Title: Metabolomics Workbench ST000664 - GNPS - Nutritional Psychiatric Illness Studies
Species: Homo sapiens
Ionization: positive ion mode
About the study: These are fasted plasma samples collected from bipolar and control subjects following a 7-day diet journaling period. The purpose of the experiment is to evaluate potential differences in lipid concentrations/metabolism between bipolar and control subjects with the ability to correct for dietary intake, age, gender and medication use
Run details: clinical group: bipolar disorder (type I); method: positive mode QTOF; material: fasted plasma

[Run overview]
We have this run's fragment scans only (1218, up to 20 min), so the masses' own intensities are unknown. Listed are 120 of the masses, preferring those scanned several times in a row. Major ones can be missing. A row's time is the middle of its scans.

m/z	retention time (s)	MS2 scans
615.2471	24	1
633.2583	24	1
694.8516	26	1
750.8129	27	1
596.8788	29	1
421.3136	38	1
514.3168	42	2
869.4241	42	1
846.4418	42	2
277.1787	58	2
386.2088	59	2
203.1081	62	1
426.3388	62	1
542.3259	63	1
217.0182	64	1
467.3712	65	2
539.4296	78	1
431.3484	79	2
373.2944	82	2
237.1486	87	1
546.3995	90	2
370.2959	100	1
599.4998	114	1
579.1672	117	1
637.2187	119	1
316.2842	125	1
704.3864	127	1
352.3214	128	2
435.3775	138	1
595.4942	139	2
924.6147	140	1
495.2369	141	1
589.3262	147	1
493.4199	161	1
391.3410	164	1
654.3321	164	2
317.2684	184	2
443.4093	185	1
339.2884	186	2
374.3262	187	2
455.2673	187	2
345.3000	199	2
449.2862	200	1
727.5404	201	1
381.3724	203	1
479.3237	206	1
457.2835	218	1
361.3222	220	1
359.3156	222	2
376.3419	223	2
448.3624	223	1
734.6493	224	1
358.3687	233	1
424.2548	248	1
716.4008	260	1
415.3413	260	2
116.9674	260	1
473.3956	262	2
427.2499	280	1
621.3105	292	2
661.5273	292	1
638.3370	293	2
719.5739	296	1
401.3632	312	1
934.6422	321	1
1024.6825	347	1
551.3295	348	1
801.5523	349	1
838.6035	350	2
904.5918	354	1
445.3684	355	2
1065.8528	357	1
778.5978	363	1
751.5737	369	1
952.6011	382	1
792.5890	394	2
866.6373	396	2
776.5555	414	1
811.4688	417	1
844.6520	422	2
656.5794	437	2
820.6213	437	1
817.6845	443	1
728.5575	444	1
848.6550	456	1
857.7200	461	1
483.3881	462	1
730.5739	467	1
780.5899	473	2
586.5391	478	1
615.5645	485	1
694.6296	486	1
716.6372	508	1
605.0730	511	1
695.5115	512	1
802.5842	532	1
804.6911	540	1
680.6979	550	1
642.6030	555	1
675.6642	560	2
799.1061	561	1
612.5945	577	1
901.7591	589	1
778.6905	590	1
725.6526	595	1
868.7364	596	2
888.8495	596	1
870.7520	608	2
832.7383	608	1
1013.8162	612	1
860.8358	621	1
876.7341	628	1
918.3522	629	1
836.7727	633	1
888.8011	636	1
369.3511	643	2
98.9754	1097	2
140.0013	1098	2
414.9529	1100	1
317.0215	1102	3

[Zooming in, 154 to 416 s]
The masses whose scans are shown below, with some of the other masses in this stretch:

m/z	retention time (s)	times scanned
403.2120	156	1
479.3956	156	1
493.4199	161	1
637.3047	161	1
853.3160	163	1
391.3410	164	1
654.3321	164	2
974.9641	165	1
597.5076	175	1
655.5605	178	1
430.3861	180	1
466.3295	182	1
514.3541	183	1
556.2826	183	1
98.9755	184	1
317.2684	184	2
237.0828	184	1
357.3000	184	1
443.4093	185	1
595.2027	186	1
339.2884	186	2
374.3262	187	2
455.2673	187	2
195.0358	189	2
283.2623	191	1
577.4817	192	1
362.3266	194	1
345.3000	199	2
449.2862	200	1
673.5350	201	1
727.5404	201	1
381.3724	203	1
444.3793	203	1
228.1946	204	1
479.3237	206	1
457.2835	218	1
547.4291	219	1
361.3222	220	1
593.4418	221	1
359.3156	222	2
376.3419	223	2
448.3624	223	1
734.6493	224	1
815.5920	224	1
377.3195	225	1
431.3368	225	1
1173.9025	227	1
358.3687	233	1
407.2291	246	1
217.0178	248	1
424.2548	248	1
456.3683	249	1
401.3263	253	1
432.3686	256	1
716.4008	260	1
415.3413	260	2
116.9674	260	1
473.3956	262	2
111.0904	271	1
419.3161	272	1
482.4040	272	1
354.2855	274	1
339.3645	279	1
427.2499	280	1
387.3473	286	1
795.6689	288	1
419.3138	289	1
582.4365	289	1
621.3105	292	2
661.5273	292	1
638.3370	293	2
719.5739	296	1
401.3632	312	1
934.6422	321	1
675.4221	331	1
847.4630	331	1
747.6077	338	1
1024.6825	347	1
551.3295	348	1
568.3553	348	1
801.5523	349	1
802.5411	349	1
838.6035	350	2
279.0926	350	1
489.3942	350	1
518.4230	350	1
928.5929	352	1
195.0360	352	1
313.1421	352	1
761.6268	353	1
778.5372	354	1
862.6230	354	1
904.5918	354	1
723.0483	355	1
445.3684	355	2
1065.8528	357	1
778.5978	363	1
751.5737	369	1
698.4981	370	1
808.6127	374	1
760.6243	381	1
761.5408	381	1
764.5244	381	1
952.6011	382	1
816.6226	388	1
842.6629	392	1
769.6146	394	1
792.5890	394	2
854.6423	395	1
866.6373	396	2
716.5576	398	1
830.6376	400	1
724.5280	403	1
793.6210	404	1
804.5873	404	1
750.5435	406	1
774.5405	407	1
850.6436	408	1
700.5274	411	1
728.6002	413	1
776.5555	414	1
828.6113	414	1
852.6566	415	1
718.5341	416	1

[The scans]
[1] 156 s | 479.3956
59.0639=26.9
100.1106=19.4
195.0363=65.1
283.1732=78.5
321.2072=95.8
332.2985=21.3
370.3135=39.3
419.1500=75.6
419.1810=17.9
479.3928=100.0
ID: Tentative composition C26H55O7+. Another ion of the same compound would help confirm this.

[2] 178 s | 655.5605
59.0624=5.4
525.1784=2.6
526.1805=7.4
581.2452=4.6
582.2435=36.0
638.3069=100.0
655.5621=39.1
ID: The ion is C38H75N2O6+. Another ion of the same compound would help confirm this. Some main peaks are unassigned, so the spectrum may be mixed.

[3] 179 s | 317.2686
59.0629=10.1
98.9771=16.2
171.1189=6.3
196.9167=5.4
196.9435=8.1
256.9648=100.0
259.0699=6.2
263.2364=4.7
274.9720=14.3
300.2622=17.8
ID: Tentative composition C18H37O4+. This scan alone may not settle the call. Some main peaks are unassigned, so the spectrum may be mixed.

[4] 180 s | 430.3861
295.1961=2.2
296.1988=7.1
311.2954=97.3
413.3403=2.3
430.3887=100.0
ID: Ranked ion formulas (unconfirmed): C25H52NO4+, score 0.11. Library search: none.

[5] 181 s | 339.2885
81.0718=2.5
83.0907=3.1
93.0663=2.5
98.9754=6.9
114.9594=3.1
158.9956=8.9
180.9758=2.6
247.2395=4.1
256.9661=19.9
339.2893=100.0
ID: Tentative composition C21H39O3+. This scan alone may not settle the call.

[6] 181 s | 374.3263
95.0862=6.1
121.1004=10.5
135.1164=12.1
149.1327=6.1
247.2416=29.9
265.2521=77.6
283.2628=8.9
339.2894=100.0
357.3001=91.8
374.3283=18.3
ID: [M+NH4]+ of MG 18:1, C21H40O4. Estimated probability 0.91.
Fragment ions:
  95.0862 C7H11+
  121.1004 C9H13+
  135.1164 C10H15+
  149.1327 C11H17+
  247.2416 C18H31+
  265.2521 C18H33O+
  283.2628 C18H35O2+ (loss of C3H9NO2)
  339.2894 C21H39O3+ (loss of H2O + NH3)
  357.3001 C21H41O4+ (loss of NH3)
  374.3283 C21H44NO4+ precursor

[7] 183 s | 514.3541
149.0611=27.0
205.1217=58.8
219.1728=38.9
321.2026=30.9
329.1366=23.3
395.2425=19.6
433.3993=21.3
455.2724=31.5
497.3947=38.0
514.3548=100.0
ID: Tentative composition C31H48NO5+. This scan alone may not settle the call.

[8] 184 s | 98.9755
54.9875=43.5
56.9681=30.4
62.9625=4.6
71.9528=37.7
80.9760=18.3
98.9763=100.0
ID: Likely inorganic or metal-containing ion. Estimated probability 0.80.

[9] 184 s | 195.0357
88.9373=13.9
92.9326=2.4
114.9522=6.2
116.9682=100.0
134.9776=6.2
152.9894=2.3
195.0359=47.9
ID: Likely inorganic or metal-containing ion. Estimated probability 0.80.

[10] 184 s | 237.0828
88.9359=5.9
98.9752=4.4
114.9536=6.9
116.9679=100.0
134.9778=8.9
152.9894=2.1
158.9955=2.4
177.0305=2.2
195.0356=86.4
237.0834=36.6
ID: Likely inorganic or metal-containing ion. Estimated probability 0.93.

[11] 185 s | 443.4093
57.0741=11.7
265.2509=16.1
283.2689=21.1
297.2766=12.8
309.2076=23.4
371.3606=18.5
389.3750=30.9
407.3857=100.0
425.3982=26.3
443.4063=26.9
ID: The ion is C27H55O4+.

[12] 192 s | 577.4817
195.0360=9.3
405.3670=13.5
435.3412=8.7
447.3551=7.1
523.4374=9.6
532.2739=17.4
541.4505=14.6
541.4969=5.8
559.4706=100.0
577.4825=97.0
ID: The ion is C36H65O5+. Estimated probability 0.92.
Fragment ions:
  523.4374 C32H59O5+ (loss of C4H6)
  559.4706 C36H63O4+ (loss of H2O)
  577.4825 C36H65O5+ precursor

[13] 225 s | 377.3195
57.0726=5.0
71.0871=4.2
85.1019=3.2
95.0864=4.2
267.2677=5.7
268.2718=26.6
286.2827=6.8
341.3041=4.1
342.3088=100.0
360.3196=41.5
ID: Tentative composition C28H41+. This spectrum alone may not be enough to confirm it. Some main peaks are unassigned, so the spectrum may be mixed.

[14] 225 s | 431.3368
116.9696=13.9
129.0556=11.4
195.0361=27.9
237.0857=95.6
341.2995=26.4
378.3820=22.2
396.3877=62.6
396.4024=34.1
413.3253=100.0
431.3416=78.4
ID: Mass differences fit H2O to 413.3253. By mass alone: 129.0556 C6H9O3+. No formula scored well. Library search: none.

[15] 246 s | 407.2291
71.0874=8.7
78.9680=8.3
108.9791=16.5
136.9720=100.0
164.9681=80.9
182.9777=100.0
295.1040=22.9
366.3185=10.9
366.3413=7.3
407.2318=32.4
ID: Ion C20H39O4S2+, likely [M+H]+ of C20H38O4S2; structure open. Estimated probability 0.94.
Ranked candidates for C20H38O4S2 [M+H]+:
  CCCCC(CC)COC(=O)CSSCC(=O)OCC(CC)CCCC: 36%
  CCCCC(C)CCOC(=O)CSSCC(=O)OCCC(C)CCCC: 5%
  CC(C)CCC(C)COC(=O)CSSCC(=O)OCC(C)CCC(C)C: 5%
  octyl 2-[(2-octoxy-2-oxoethyl)disulfanyl]acetate, CCCCCCCCOC(=O)CSSCC(=O)OCCCCCCCC: 4%
  CCCC(C)C(C)COC(=O)CSSCC(=O)OCC(C)C(C)CCC: 4%
  not listed: 46%
Fragment ions:
  78.9680 CH3S2+
  136.9720 C3H5O2S2+
  164.9681 C4H5O3S2+
  182.9777 C4H7O4S2+
  295.1040 C12H23O4S2+
  407.2318 C20H39O4S2+ precursor

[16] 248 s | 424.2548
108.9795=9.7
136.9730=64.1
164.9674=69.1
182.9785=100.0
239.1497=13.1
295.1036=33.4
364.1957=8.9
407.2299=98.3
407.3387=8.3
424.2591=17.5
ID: Elutes with scan 15, and together they fit one molecule, C20H38O4S2, as [M+H]+ there and [M+NH4]+ here. So this ion is probably C20H42NO4S2+.
Ranked candidates for C20H38O4S2 [M+NH4]+:
  CCCCC(CC)COC(=O)CSSCC(=O)OCC(CC)CCCC: 29%
  CC(C)CCCCCOC(=O)CSSCC(=O)OCCCCCC(C)C: 14%
  octyl 2-[(2-octoxy-2-oxoethyl)disulfanyl]acetate, CCCCCCCCOC(=O)CSSCC(=O)OCCCCCCCC: 7%
  CCCCC(C)CCOC(=O)CSSCC(=O)OCCC(C)CCCC: 4%
  CC(C)CCC(C)COC(=O)CSSCC(=O)OCC(C)CCC(C)C: 3%
  not listed: 43%
Fragment ions:
  136.9730 C3H5O2S2+
  164.9674 C4H5O3S2+
  182.9785 C4H7O4S2+
  295.1036 C12H23O4S2+
  364.1957 C17H34NO3S2+ (loss of C3H8O)
  407.2299 C20H39O4S2+ (loss of NH3)
  424.2591 C20H42NO4S2+ precursor

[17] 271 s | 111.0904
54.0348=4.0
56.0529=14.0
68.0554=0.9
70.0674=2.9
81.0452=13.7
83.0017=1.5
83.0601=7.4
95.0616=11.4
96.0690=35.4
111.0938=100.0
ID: Mass differences fit C2H4 to 83.0601. By mass alone: 83.0601 C4H7N2+, 81.0452 C4H5N2+. No formula scored well. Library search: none.

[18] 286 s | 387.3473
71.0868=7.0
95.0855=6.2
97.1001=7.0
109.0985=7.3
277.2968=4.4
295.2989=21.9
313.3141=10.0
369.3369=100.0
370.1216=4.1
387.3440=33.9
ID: A weak lead: MG 20:0, C23H46O4, [M+H]+. This scan alone may not settle the call. Estimated probability 0.59.
Fragment ions:
  95.0855 C7H11+
  295.2989 C20H39O+ (loss of C3H8O3)
  369.3369 C23H45O3+ (loss of H2O)
  387.3440 C23H47O4+ precursor

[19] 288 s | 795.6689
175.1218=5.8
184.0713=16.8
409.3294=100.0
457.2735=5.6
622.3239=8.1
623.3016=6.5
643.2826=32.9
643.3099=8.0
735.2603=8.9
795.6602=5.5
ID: Appears at about the same time as scan 18, and together they fit one molecule, C23H46O4, as [M+H]+ there and [2M+Na]+ here. The ion is then C46H92NaO8+.

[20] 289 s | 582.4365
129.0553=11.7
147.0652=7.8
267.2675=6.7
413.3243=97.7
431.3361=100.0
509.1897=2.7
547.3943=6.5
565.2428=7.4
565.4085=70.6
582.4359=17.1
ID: Tentative composition C33H60NO7+. Estimated probability 0.64.
Fragment ions:
  129.0553 C6H9O3+
  147.0652 C6H11O4+
  267.2675 C18H35O+
  413.3243 C24H45O5+
  431.3361 C24H47O6+
  565.4085 C33H57O7+ (loss of NH3)
  582.4359 C33H60NO7+ precursor

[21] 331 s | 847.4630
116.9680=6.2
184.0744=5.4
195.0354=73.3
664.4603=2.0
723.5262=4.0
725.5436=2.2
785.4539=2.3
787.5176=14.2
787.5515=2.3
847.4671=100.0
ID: Tentative composition C46H74KNaO8P+. Another ion of the same compound would help confirm this. Estimated probability 0.54.

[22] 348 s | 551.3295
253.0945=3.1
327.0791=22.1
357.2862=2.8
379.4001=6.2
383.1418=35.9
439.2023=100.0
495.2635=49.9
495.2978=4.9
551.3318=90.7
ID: [M+H]+ of C34H47O4P; best candidate, uncertain: bis(2,4-ditert-butylphenyl) phenyl phosphate, CC(C)(C)c1ccc(OP(=O)(Oc2ccccc2)Oc2ccc(C(C)(C)C)cc2C(C)(C)C)c(C(C)(C)C)c1. Estimated probability 0.55.
Ranked candidates for C34H47O4P [M+H]+:
  bis(2,4-ditert-butylphenyl) phenyl phosphate, CC(C)(C)c1ccc(OP(=O)(Oc2ccccc2)Oc2ccc(C(C)(C)C)cc2C(C)(C)C)c(C(C)(C)C)c1: 55%
  not listed: 45%
Fragment ions:
  327.0791 C18H16O4P+
  383.1418 C22H24O4P+
  439.2023 C26H32O4P+
  495.2635 C30H40O4P+ (loss of C4H8)
  551.3318 C34H48O4P+ precursor

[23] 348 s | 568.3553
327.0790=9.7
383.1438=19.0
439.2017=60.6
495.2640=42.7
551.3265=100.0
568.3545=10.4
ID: Appears at about the same time as scan 22, and the two masses fit one molecule, C34H47O4P, as [M+H]+ there and [M+NH4]+ here. The ion is then C34H51NO4P+.
Ranked candidates for C34H47O4P [M+NH4]+:
  bis(2,4-ditert-butylphenyl) phenyl phosphate, CC(C)(C)c1ccc(OP(=O)(Oc2ccccc2)Oc2ccc(C(C)(C)C)cc2C(C)(C)C)c(C(C)(C)C)c1: 22%
  CC(C)(C)c1ccc(OP(=O)(Oc2ccc(C(C)(C)C)cc2)Oc2ccc(C(C)(C)C)cc2C(C)(C)C)cc1 (in silico): 12%
  not listed: 66%
Fragment ions:
  327.0790 C18H16O4P+
  383.1438 C22H24O4P+
  439.2017 C26H32O4P+
  495.2640 C30H40O4P+ (loss of C4H11N)
  551.3265 C34H48O4P+ (loss of NH3)
  568.3545 C34H51NO4P+ precursor

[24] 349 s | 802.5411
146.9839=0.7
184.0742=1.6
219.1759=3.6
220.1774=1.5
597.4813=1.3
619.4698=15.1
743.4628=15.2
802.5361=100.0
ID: Likely the lipid PC 36:5 (C44H78NO8P, [M+Na]+). Estimated probability 0.85.
Fragment ions:
  146.9839 C4H4O4P+
  219.1759 C15H23O+
  743.4628 C41H69NaO8P+ (loss of C3H9N)
  802.5361 C44H78NNaO8P+ precursor

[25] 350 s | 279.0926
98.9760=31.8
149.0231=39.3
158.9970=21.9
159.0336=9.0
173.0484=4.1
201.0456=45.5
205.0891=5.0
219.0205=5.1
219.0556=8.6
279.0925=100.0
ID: [M+H]+ of C18H15OP: Triphenylphosphine oxide, O=P(c1ccccc1)(c1ccccc1)c1ccccc1, or an isomer much like it.

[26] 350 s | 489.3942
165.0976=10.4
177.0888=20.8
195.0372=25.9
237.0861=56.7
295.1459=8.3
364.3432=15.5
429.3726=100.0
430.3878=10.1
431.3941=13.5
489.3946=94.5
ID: Tentative composition C31H53O4+. This scan alone may not settle the call.

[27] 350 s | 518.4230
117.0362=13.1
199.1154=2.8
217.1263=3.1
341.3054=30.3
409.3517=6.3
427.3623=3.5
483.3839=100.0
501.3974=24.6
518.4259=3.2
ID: Mass differences fit NH3 to 501.3974. Ranked ion formulas (unconfirmed): C32H56NO4+, score 0.36. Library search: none.

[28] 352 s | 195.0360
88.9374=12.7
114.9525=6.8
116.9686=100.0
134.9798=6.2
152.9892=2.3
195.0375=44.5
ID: Likely inorganic or metal-containing ion. Estimated probability 0.80.

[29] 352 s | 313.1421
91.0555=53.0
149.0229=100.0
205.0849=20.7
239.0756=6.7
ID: [M+H]+ of C19H20O4; probably Benzyl butyl phthalate, CCCCOC(=O)c1ccccc1C(=O)OCc1ccccc1 or a near isomer. Estimated probability 0.81.
Ranked candidates for C19H20O4 [M+H]+:
  Benzyl butyl phthalate, CCCCOC(=O)c1ccccc1C(=O)OCc1ccccc1: 45%
  not listed: 55%
Fragment ions:
  91.0555 C7H7+
  149.0229 C8H5O3+
  205.0849 C12H13O3+

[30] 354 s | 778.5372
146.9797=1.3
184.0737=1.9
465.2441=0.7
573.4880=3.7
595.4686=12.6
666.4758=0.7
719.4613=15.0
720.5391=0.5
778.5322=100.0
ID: Tentative composition C42H78NNaO8P+. Estimated probability 0.51.
Fragment ions:
  719.4613 C39H69NaO8P+ (loss of C3H9N)
  778.5322 C42H78NNaO8P+ precursor

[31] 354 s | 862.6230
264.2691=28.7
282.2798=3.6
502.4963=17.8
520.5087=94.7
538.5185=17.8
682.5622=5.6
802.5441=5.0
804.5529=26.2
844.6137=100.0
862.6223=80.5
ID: A weak lead: Hex2Cer 34:1;O2, C46H87NO13, [M+H]+. Estimated probability 0.67.
Fragment ions:
  264.2691 C18H34N+
  502.4963 C34H64NO+
  520.5087 C34H66NO2+
  538.5185 C34H68NO3+
  682.5622 C40H76NO7+
  804.5529 C42H78NO13+ (loss of C4H10)
  844.6137 C46H86NO12+ (loss of H2O)
  862.6223 C46H88NO13+ precursor

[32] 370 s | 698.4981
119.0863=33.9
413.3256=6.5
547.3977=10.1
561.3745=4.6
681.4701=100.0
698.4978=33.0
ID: Tentative composition C42H68NO7+. Estimated probability 0.58.
Ranked candidates for C42H64O7 [M+NH4]+:
  CCCCCCCCCCCCCCCCCC(=O)OCC(O)C1OC(c2ccc(C)c(C)c2)OC2COC(c3ccc(C)c(C)c3)OC21: 14%
  not listed: 86%
Fragment ions:
  119.0863 C9H11+
  413.3256 C24H45O5+
  547.3977 C33H55O6+
  681.4701 C42H65O7+ (loss of NH3)
  698.4978 C42H68NO7+ precursor

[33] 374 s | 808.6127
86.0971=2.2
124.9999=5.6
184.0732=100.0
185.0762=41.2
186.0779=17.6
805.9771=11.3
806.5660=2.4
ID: Tentative composition C47H85NO7P+.

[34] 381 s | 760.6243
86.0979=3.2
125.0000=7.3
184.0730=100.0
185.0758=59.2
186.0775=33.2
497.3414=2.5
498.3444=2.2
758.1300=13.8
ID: ether phosphatidylcholine; PC O-35:1; C43H86NO7P; [M+H]+.
Fragment ions:
  125.0000 C2H6O4P+
  184.0730 C5H15NO4P+

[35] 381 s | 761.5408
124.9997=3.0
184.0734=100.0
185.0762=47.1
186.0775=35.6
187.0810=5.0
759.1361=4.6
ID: Tentative composition C40H78N2O9P+. This scan alone may not settle the call. Estimated probability 0.74.
Fragment ions:
  184.0734 C5H15NO4P+
  186.0775 C8H12NO4+

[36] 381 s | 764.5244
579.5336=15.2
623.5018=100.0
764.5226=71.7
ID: The ion is C43H75NO8P+.

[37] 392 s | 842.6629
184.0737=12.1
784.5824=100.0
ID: Ion C48H93NO8P+, likely [M+H]+ of C48H92NO8P; structure open. Estimated probability 0.88.
Fragment ions:
  184.0737 C5H15NO4P+
  784.5824 C44H83NO8P+ (loss of C4H10)

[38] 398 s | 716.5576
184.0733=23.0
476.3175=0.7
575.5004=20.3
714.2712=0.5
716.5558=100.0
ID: Ion C40H79NO7P+, likely [M+H]+ of C40H78NO7P; structure open. Estimated probability 0.99.
Fragment ions:
  184.0733 C5H15NO4P+
  575.5004 C37H67O4+
  716.5558 C40H79NO7P+ precursor

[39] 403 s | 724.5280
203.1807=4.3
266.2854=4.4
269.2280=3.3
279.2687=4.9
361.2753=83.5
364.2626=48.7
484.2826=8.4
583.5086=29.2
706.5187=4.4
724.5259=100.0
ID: A weak lead: PE O-36:5, C41H74NO7P, [M+H]+. Estimated probability 0.59.
Fragment ions:
  203.1807 C15H23+
  266.2854 C18H36N+
  279.2687 C19H35O+
  361.2753 C23H37O3+
  484.2826 C25H43NO6P+
  583.5086 C39H67O3+
  706.5187 C41H73NO6P+ (loss of H2O)
  724.5259 C41H75NO7P+ precursor

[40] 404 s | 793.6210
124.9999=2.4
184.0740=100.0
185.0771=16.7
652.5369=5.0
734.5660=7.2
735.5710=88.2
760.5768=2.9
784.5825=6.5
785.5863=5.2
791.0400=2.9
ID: A weak lead: SM 41:5;O2, C46H85N2O6P, [M+H]+. Estimated probability 0.65.
Fragment ions:
  184.0740 C5H15NO4P+
  735.5710 C44H80O6P+ (loss of C2H6N2)

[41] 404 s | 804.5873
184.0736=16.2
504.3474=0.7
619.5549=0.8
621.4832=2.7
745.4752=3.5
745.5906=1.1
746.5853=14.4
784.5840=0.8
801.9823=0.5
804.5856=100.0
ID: Tentative composition C47H83NO7P+. Estimated probability 0.67.
Fragment ions:
  184.0736 C5H15NO4P+
  504.3474 C26H51NO6P+
  621.4832 C34H70O7P+
  745.5906 C46H82O5P+ (loss of CHNO2)
  746.5853 C45H81NO5P+ (loss of C2H2O2)
  804.5856 C47H83NO7P+ precursor

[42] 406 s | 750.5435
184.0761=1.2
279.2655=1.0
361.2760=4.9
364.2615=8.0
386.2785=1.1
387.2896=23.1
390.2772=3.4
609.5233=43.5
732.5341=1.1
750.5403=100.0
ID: The ion is C43H77NO7P+.

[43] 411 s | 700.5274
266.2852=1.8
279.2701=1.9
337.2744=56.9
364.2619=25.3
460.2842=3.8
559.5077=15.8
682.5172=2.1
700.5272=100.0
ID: A weak lead: PE O-34:3, C39H74NO7P, [M+H]+. Estimated probability 0.58.
Fragment ions:
  337.2744 C21H37O3+
  460.2842 C23H43NO6P+
  559.5077 C37H67O3+
  700.5272 C39H75NO7P+ precursor

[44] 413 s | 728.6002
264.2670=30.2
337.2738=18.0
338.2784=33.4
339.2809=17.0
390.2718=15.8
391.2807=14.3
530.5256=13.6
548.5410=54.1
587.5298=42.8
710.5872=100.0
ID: Fragments are those of a hexosylceramide. Mass fits HexCer 18:1;O2/18:0, C42H81NO8, as [M+H]+.
Fragment ions:
  337.2738 C21H37O3+
  548.5410 C36H70NO2+

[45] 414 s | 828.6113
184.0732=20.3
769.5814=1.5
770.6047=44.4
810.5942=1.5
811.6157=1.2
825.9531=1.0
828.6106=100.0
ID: A weak lead: PC 38:3;O, C46H86NO9P, [M+H]+. Estimated probability 0.65.
Fragment ions:
  184.0732 C5H15NO4P+
  770.6047 C44H85NO7P+ (loss of C2H2O2)
  828.6106 C46H87NO9P+ precursor

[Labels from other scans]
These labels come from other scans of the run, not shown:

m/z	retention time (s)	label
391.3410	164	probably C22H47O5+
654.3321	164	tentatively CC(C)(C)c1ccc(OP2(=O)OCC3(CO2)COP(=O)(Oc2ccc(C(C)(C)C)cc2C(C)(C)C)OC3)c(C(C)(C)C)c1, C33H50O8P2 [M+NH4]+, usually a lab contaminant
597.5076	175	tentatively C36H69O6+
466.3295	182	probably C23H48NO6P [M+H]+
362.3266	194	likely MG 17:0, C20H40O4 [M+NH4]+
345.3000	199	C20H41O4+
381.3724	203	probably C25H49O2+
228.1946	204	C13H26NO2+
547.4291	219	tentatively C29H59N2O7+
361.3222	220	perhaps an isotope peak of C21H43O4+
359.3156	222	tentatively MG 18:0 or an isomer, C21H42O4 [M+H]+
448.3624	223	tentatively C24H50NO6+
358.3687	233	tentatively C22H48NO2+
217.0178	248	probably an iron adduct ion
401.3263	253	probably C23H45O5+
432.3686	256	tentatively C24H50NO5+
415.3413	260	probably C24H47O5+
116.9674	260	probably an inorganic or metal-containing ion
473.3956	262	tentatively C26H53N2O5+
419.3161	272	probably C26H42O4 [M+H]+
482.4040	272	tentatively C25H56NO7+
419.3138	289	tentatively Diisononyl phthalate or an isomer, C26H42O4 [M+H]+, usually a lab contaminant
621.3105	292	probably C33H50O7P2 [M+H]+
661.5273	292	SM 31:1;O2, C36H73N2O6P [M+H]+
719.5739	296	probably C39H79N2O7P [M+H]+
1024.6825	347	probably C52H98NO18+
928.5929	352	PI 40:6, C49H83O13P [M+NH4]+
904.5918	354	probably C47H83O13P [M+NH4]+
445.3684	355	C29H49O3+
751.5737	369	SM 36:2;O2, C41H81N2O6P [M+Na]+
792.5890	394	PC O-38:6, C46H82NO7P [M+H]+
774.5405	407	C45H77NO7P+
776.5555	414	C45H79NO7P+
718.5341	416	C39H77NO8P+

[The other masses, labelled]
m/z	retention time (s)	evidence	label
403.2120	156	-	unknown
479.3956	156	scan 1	tentatively C26H55O7+
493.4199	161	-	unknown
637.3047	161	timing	probably [M+H]+ of the molecule that gives 654.3321 (C33H50O8P2), usually a lab contaminant
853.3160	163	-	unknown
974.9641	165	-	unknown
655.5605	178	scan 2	probably C38H75N2O6+ (the spectrum may be mixed)
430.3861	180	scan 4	unknown
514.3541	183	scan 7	tentatively C31H48NO5+
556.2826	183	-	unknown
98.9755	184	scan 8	probably an inorganic or metal-containing ion
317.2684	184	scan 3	tentatively C18H37O4+ (the spectrum may be mixed)
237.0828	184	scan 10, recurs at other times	probably an inorganic or metal-containing ion (perhaps background, or a peak's tail)
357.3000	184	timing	probably [M+H]+ of the molecule that gives 374.3262 (MG 18:1)
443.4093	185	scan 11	probably C27H55O4+
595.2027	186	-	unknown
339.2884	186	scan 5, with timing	probably [M+H-H2O]+ of the molecule that gives 374.3262 (MG 18:1)
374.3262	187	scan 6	MG 18:1, C21H40O4 [M+NH4]+
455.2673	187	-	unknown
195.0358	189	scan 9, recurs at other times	probably an inorganic or metal-containing ion (perhaps background, or a peak's tail)
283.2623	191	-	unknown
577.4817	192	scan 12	C36H65O5+
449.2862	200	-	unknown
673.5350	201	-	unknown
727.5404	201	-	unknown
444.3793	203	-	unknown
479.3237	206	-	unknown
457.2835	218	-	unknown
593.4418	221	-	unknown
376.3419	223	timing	probably [M+NH4]+ of the molecule that gives 359.3156 (tentatively MG 18:0 or an isomer)
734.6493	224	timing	probably [2M+NH4]+ of the molecule that gives 359.3156 (tentatively MG 18:0 or an isomer)
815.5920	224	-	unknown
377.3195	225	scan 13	tentatively C28H41+ (the spectrum may be mixed)
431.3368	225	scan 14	unknown
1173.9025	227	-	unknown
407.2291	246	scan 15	probably C20H38O4S2 [M+H]+
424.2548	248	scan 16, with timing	probably [M+NH4]+ of the molecule that gives 407.2291 (C20H38O4S2)
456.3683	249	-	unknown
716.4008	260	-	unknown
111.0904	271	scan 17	unknown
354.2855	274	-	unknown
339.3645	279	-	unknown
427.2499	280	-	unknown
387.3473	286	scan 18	tentatively MG 20:0, C23H46O4 [M+H]+
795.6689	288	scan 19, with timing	probably [2M+Na]+ of the molecule that gives 387.3473 (tentatively MG 20:0)
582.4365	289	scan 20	tentatively C33H60NO7+
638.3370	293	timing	probably [M+NH4]+ of the molecule that gives 621.3105 (C33H50O7P2)
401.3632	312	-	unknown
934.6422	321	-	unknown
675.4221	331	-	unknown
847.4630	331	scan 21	tentatively C46H74KNaO8P+
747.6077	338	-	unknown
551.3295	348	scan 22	tentatively bis(2,4-ditert-butylphenyl) phenyl phosphate, C34H47O4P [M+H]+, usually a lab contaminant
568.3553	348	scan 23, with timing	probably [M+NH4]+ of the molecule that gives 551.3295 (tentatively bis(2,4-ditert-butylphenyl) phenyl phosphate), usually a lab contaminant
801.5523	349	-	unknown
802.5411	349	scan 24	likely PC 36:5, C44H78NO8P [M+Na]+
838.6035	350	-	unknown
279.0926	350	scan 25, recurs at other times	likely Triphenylphosphine oxide or an isomer, C18H15OP [M+H]+, usually a lab contaminant (perhaps background, or a peak's tail)
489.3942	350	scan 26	tentatively C31H53O4+
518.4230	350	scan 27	unknown
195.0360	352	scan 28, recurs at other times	probably an inorganic or metal-containing ion (perhaps background, or a peak's tail)
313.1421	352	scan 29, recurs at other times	likely Benzyl butyl phthalate or an isomer, C19H20O4 [M+H]+, usually a lab contaminant (perhaps background, or a peak's tail)
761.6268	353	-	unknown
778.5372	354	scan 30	tentatively C42H78NNaO8P+
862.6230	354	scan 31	tentatively Hex2Cer 34:1;O2, C46H87NO13 [M+H]+
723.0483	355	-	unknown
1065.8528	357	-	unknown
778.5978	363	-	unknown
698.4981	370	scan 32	tentatively C42H68NO7+
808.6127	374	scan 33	perhaps an isotope peak of C47H85NO7P+
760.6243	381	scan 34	PC O-35:1, C43H86NO7P [M+H]+
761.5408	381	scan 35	tentatively C40H78N2O9P+
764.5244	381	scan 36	probably C43H75NO8P+
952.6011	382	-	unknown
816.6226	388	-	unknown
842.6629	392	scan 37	probably C48H92NO8P [M+H]+
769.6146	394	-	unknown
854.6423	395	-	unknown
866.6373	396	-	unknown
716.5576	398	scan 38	probably C40H78NO7P [M+H]+
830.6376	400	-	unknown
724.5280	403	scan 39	tentatively PE O-36:5, C41H74NO7P [M+H]+
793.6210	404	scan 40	tentatively SM 41:5;O2, C46H85N2O6P [M+H]+
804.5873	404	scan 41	tentatively C47H83NO7P+
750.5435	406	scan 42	probably C43H77NO7P+
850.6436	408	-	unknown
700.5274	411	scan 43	tentatively PE O-34:3, C39H74NO7P [M+H]+
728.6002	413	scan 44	HexCer 18:1;O2/18:0, C42H81NO8 [M+H]+
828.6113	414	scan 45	tentatively PC 38:3;O, C46H86NO9P [M+H]+
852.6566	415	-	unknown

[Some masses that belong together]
- At 164 s, 2 masses probably come from one molecule, tentatively CC(C)(C)c1ccc(OP2(=O)OCC3(CO2)COP(=O)(Oc2ccc(C(C)(C)C)cc2C(C)(C)C)OC3)c(C(C)(C)C)c1 (C33H50O8P2), usually a lab contaminant: 654.3321 [M+NH4]+ and 637.3047 [M+H]+.
- At 187 s, 3 masses probably come from one molecule, MG 18:1 (C21H40O4): 374.3262 [M+NH4]+, 357.3000 [M+H]+ and 339.2884 [M+H-H2O]+.
- At 222 s, 3 masses probably come from one molecule, tentatively MG 18:0 or an isomer (C21H42O4): 359.3156 [M+H]+, 376.3419 [M+NH4]+ and 734.6493 [2M+NH4]+.
- At 246 s, 2 masses probably come from one molecule, C20H38O4S2: 407.2291 [M+H]+ and 424.2548 [M+NH4]+.
- At 286 s, 2 masses probably come from one molecule, tentatively MG 20:0 (C23H46O4): 387.3473 [M+H]+ and 795.6689 [2M+Na]+.
- At 292 s, 2 masses probably come from one molecule, C33H50O7P2: 621.3105 [M+H]+ and 638.3370 [M+NH4]+.
- At 348 s, 2 masses probably come from one molecule, tentatively bis(2,4-ditert-butylphenyl) phenyl phosphate (C34H47O4P), usually a lab contaminant: 551.3295 [M+H]+ and 568.3553 [M+NH4]+.